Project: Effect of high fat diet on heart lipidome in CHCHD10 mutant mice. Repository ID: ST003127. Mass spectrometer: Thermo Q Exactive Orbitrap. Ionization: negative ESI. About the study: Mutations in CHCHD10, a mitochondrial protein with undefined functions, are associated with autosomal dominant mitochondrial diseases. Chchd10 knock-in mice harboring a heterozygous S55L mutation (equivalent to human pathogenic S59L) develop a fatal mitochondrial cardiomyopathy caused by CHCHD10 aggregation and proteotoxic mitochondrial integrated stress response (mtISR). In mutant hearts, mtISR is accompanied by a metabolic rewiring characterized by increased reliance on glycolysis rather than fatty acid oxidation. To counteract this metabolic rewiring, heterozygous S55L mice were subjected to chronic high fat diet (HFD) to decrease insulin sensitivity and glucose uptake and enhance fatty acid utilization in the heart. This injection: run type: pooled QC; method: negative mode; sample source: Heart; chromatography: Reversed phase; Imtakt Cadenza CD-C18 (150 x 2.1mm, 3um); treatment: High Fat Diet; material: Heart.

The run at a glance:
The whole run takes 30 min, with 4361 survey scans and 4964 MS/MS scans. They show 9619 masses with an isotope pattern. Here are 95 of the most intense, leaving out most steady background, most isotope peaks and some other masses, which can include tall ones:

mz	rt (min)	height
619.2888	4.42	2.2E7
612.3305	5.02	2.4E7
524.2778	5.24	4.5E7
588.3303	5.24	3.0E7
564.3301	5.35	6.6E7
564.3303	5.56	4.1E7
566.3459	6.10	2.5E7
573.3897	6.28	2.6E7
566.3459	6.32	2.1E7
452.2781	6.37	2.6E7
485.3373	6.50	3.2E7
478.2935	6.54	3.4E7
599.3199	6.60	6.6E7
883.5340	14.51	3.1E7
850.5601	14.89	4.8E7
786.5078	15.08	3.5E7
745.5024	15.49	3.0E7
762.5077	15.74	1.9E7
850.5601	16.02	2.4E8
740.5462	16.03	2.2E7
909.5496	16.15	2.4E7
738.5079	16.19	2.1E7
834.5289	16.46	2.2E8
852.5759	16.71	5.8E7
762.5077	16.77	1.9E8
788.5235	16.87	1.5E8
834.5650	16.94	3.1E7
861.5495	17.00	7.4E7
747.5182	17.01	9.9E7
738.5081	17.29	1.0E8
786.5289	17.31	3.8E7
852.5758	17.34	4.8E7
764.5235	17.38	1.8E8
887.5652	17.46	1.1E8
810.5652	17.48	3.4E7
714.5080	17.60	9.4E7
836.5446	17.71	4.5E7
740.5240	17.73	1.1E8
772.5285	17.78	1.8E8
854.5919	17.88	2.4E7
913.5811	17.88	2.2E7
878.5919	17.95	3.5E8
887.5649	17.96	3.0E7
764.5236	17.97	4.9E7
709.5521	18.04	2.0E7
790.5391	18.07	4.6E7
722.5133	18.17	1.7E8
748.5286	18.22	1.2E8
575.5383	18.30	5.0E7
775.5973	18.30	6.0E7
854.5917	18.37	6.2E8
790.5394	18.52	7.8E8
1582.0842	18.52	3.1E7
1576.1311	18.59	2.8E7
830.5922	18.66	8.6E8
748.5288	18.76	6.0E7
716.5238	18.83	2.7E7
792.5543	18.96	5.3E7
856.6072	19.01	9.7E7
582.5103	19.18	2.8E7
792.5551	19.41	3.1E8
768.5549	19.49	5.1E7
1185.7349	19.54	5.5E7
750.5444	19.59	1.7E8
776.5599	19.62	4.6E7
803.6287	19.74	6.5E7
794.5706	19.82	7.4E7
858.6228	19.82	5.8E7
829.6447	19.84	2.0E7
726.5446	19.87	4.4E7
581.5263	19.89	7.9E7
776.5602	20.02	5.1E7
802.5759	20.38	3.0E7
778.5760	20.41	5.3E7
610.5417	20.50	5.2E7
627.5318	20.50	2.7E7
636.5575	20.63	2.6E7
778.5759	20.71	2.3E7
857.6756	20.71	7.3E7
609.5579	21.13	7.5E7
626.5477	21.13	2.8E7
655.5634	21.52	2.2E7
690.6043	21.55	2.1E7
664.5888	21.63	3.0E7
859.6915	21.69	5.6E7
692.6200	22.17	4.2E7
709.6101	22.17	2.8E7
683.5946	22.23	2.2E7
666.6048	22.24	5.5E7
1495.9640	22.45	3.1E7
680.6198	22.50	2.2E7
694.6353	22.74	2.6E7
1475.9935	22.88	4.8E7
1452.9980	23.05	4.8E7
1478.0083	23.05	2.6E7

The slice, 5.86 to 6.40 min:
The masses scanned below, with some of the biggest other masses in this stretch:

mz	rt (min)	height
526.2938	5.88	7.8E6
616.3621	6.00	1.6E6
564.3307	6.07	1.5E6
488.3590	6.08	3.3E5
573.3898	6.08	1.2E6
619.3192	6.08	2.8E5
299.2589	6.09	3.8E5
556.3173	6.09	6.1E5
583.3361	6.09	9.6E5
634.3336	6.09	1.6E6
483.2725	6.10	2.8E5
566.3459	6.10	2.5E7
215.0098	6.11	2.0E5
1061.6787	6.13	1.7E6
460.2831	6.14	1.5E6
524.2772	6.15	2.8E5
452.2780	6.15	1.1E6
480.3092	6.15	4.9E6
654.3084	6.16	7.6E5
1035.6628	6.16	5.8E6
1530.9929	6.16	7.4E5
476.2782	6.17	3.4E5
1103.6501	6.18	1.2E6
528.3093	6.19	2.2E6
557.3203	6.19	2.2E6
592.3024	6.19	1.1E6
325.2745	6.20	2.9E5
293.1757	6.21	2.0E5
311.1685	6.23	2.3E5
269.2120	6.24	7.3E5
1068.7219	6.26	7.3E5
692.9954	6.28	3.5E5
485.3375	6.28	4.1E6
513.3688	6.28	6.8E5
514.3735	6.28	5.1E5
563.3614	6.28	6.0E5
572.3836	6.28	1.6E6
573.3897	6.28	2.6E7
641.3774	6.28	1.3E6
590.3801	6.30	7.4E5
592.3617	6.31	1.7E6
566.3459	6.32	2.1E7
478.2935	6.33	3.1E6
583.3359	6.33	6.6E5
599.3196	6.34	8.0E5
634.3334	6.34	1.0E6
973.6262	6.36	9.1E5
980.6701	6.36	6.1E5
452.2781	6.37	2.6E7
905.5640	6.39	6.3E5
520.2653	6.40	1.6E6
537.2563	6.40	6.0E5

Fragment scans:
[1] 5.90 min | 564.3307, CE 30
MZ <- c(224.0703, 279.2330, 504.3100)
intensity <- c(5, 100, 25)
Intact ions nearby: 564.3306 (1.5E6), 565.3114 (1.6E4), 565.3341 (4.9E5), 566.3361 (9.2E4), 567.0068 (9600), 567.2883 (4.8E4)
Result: LPC 18:2, C26H50NO7P, [M+HCOO]-; lysophosphatidylcholine by its class-specific fragments.
Peak formulas, by exact mass:
- 279.2330: C18H31O2-
- 504.3100: C25H47NO7P-

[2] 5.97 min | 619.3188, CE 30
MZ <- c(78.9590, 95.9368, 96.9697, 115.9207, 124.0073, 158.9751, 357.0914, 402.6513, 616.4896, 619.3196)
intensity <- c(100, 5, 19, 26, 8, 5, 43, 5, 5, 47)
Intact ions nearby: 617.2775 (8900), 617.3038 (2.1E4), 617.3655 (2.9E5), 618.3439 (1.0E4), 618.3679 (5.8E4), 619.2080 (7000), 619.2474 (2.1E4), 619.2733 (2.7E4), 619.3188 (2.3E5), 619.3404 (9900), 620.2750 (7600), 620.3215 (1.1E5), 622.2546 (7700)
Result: [M-H]- of C29H53N2O8PS; probably CCCCCC=CCC=CCCCCCCCC(=O)SCCNC(=O)CCNC(=O)C(O)C(C)(C)COP(=O)(O)O or a near isomer. Estimated probability 0.73.
Peak formulas, by exact mass:
- 78.9590: O3P-
- 96.9697: H2O4P-
- 124.0073: C2H6NO3S-
- 158.9751: C5H3O4S-
- 619.3196: precursor

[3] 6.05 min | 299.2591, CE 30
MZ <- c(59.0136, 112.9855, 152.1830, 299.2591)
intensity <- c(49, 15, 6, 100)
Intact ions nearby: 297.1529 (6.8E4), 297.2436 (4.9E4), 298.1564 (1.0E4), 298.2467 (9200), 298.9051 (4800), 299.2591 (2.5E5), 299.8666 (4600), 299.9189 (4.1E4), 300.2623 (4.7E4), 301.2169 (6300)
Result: Ion formula C18H35O3-; adduct and structure open. Estimated probability 0.93.
Peak formulas, by exact mass:
- 59.0136: C2H3O2-
- 299.2591: precursor

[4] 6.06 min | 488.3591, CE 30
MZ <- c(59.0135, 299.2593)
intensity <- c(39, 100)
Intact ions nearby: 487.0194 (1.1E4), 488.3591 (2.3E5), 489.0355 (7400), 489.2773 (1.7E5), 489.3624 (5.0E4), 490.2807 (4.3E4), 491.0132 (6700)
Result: Tentatively the lipid CAR 18:0;O (C25H49NO5, [M+HCOO]-). Estimated probability 0.68.
Peak formulas, by exact mass:
- 59.0135: C2H3O2-
- 299.2593: C18H35O3-

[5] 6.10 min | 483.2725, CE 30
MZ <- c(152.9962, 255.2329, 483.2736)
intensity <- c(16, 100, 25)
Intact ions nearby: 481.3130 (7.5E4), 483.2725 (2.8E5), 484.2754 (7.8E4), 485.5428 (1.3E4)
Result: Tentatively the lipid LPG 16:0 (C22H45O9P, [M-H]-). Estimated probability 0.64.
Peak formulas, by exact mass:
- 152.9962: C3H6O5P-
- 255.2329: C16H31O2-
- 483.2736: precursor

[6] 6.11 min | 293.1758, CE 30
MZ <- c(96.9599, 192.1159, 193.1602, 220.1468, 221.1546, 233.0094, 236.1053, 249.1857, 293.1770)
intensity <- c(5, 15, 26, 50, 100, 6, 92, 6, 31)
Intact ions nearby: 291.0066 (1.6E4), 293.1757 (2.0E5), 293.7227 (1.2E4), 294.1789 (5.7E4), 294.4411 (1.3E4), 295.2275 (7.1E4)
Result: [M-H]- of C17H26O4; probably CC(C)(C)C1=CC(O)(CCC(=O)O)C=C(C(C)(C)C)C1=O or a near isomer. Estimated probability 0.82.
Structure candidates for C17H26O4 [M-H]-, most likely first:
- CC(C)(C)C1=CC(O)(CCC(=O)O)C=C(C(C)(C)C)C1=O, p=0.44
- none of these, p=0.56
Peak formulas, by exact mass:
- 192.1159: C12H16O2-•
- 193.1602: C13H21O-
- 220.1468: C14H20O2-•
- 221.1546: C14H21O2-
- 236.1053: C13H16O4-•
- 249.1857: C16H25O2-
- 293.1770: precursor

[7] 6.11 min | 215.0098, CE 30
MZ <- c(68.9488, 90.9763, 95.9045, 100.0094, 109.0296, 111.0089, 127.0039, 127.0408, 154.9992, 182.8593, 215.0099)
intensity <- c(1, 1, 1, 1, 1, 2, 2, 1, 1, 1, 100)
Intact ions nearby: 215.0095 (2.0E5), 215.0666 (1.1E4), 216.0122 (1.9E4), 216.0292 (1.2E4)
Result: Best ion formula, uncertain: C10H3N2O4-. A better scan would help confirm this.

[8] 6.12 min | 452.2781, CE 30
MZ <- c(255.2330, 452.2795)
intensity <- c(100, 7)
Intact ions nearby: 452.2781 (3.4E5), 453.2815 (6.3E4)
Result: Tentatively the lipid LPE 16:0 (C21H44NO7P, [M-H]-). Estimated probability 0.52.
Peak formulas, by exact mass:
- 255.2330: C16H31O2-
- 452.2795: precursor

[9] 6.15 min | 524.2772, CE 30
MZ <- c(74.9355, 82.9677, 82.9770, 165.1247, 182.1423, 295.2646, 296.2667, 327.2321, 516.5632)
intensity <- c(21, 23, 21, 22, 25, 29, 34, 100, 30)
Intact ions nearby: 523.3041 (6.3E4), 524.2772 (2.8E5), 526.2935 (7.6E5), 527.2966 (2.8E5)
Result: Ion formula C27H43NO7P-; adduct and structure open. A better scan would help confirm this.

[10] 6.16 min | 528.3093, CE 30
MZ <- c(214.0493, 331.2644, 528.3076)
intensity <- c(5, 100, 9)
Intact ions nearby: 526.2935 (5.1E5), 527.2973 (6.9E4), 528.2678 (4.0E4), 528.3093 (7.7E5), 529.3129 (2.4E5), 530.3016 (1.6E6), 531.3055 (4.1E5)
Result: [M-H]- of LPE 22:4, C27H48NO7P (rule-based lipid annotation). Double-bond position and branching are not determined.
Peak formulas, by exact mass:
- 214.0493: C5H13NO6P-
- 331.2644: C22H35O2-
- 528.3076: precursor

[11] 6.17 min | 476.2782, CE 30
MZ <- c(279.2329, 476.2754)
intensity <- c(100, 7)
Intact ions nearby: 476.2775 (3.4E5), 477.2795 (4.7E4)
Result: Level 3: LPE 18:2 | C23H44NO7P | [M-H]-. Double-bond position and branching are not determined.
Peak formulas, by exact mass:
- 279.2329: C18H31O2-
- 476.2754: precursor

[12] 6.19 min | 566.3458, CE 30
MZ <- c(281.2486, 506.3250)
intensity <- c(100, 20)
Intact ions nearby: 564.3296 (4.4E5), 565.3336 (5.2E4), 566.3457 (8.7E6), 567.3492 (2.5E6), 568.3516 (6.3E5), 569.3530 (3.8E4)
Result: Ion C27H53NO9P-, likely [M+HCOO]- of C26H52NO7P; structure open. Estimated probability 0.99.
Peak formulas, by exact mass:
- 281.2486: C18H33O2-
- 506.3250: C25H49NO7P-

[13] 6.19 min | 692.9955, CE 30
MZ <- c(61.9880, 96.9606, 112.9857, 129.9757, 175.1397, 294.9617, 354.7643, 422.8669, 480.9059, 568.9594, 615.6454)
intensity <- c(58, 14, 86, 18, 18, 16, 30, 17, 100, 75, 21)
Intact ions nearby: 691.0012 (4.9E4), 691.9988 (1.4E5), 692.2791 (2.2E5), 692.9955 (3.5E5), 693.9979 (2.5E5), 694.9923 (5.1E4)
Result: Reads as inorganic or metal-containing ion. Estimated probability 0.65.

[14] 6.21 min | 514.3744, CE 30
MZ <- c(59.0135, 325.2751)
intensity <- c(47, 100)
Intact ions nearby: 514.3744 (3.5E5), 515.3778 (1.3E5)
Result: Formula candidates: C28H52NO7- 0.86. If C28H52NO7-: peaks explained: 325.2751 C20H37O3-, 59.0135 C2H3O2-. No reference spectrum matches.

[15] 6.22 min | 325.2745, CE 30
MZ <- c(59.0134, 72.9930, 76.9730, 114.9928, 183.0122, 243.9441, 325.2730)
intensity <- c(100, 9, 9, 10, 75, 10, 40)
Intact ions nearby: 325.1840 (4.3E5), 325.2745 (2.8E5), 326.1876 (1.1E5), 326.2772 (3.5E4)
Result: Best ion formula, uncertain: C20H37O3-. Estimated probability 0.83. The spectrum may be mixed.
Peak formulas, by exact mass:
- 59.0134: C2H3O2-
- 72.9930: C2HO3-
- 325.2730: precursor

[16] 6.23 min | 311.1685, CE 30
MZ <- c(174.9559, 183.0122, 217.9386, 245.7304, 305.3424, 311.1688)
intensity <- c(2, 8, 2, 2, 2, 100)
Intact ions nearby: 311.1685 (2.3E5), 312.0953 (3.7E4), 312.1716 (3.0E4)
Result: Best ion formula, uncertain: C17H27O3S-. Estimated probability 0.56.
Structure candidates for C17H28O3S [M-H]-, most likely first:
- 4-undecylbenzenesulfonic acid, CCCCCCCCCCCc1ccc(S(=O)(=O)O)cc1, p=0.11
- 4-undecan-3-ylbenzenesulfonic acid, CCCCCCCCC(CC)c1ccc(S(=O)(=O)O)cc1, p=0.04
- none of these, p=0.85
Peak formulas, by exact mass:
- 183.0122: C8H7O3S-
- 311.1688: precursor

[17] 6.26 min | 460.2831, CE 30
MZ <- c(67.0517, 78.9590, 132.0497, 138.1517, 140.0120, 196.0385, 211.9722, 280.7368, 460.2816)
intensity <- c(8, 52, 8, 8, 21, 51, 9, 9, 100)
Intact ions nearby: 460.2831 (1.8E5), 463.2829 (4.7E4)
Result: Tentatively the lipid LPE O-18:3 (C23H44NO6P, [M-H]-). Estimated probability 0.58.
Peak formulas, by exact mass:
- 78.9590: O3P-
- 140.0120: C2H7NO4P-
- 196.0385: C5H11NO5P-
- 460.2816: precursor

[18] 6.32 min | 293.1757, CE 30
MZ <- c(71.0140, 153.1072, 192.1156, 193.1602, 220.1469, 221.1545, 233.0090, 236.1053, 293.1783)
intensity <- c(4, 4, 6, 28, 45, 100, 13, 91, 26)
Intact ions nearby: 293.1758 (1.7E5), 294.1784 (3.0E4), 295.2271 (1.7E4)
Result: [M-H]- of C17H26O4; probably CC(C)(C)C1=CC(O)(CCC(=O)O)C=C(C(C)(C)C)C1=O or a near isomer. Estimated probability 0.81.
Structure candidates for C17H26O4 [M-H]-, most likely first:
- CC(C)(C)C1=CC(O)(CCC(=O)O)C=C(C(C)(C)C)C1=O, p=0.43
- none of these, p=0.57
Peak formulas, by exact mass:
- 71.0140: C3H3O2-
- 193.1602: C13H21O-
- 220.1469: C14H20O2-•
- 221.1545: C14H21O2-
- 236.1053: C13H16O4-•
- 293.1783: precursor

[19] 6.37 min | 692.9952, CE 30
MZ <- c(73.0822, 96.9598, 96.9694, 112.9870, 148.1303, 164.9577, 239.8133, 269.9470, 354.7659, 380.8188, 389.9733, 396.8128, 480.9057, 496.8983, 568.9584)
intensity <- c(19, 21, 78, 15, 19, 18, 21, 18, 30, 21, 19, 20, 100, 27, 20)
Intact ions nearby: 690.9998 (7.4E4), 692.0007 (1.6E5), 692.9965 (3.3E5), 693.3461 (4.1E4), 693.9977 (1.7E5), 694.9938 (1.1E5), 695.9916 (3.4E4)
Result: Reads as inorganic or metal-containing ion. Estimated probability 0.65.

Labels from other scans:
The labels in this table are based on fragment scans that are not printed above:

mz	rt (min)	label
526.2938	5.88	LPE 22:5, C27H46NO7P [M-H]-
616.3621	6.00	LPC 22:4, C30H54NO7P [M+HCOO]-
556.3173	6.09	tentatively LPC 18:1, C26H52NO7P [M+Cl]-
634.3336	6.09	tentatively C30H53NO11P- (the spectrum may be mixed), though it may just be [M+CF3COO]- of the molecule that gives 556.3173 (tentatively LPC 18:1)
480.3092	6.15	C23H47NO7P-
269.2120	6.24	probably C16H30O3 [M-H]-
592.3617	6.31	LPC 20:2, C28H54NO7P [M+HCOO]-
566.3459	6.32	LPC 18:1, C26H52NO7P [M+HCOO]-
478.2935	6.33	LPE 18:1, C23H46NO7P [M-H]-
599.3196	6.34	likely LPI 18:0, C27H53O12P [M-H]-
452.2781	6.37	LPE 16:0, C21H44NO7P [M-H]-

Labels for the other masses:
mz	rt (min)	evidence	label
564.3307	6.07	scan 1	LPC 18:2, C26H50NO7P [M+HCOO]-
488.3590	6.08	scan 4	tentatively CAR 18:0;O, C25H49NO5 [M+HCOO]-
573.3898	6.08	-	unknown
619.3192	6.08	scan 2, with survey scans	probably an isotope peak of 618.3178, and not the ion that its scan alone suggests
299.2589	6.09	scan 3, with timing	C18H35O3-, probably an in-source fragment of the molecule that gives 488.3590 (tentatively CAR 18:0;O)
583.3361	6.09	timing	probably [M+NO3]- of the molecule that gives 556.3173 (tentatively LPC 18:1)
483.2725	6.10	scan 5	tentatively LPG 16:0, C22H45O9P [M-H]-
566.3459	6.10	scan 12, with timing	probably [M+HCOO]- of the molecule that gives 556.3173 (tentatively LPC 18:1)
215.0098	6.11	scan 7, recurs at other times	tentatively C10H3N2O4- (perhaps background, or a peak's tail)
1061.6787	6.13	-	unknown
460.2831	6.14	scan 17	tentatively LPE O-18:3, C23H44NO6P [M-H]-
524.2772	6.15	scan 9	probably C27H43NO7P-
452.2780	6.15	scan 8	tentatively LPE 16:0, C21H44NO7P [M-H]-
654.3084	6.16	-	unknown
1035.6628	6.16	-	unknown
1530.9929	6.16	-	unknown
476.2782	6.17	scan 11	LPE 18:2, C23H44NO7P [M-H]-
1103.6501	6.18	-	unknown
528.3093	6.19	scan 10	LPE 22:4, C27H48NO7P [M-H]-
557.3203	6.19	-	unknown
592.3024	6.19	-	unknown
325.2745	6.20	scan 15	tentatively C20H37O3- (the spectrum may be mixed)
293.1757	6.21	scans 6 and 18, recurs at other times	likely CC(C)(C)C1=CC(O)(CCC(=O)O)C=C(C(C)(C)C)C1=O or an isomer, C17H26O4 [M-H]-, usually a lab contaminant (perhaps background, or a peak's tail)
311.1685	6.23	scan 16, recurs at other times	tentatively C17H27O3S- (perhaps background, or a peak's tail)
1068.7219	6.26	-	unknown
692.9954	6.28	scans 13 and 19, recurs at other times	probably an inorganic or metal-containing ion (perhaps background, or a peak's tail)
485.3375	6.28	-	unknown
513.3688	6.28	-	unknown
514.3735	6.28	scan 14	unknown
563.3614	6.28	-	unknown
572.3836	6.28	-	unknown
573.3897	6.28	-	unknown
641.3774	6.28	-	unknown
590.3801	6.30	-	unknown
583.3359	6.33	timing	probably [M+NO3]- of the molecule that gives 566.3459 (LPC 18:1)
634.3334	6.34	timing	probably [M+HCOO+HCOONa]- of the molecule that gives 566.3459 (LPC 18:1)
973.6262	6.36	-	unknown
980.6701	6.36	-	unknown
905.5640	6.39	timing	probably [2M-H]- of the molecule that gives 452.2781 (LPE 16:0)
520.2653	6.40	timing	probably [M-H+HCOONa]- of the molecule that gives 452.2781 (LPE 16:0)
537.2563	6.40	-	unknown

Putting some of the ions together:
- At 6.08 min, 2 masses probably come from one molecule, tentatively CAR 18:0;O (C25H49NO5): 488.3590 [M+HCOO]- and 299.2589 fragment.
- At 6.09 min, 3 masses probably come from one molecule, tentatively LPC 18:1 (C26H52NO7P): 556.3173 [M+Cl]-, 566.3459 [M+HCOO]- and 583.3361 [M+NO3]-.
- At 6.32 min, 3 masses probably come from one molecule, LPC 18:1 (C26H52NO7P): 566.3459 [M+HCOO]-, 583.3359 [M+NO3]- and 634.3334 [M+HCOO+HCOONa]-.
- At 6.37 min, 3 masses probably come from one molecule, LPE 16:0 (C21H44NO7P): 452.2781 [M-H]-, 520.2653 [M-H+HCOONa]- and 905.5640 [2M-H]-.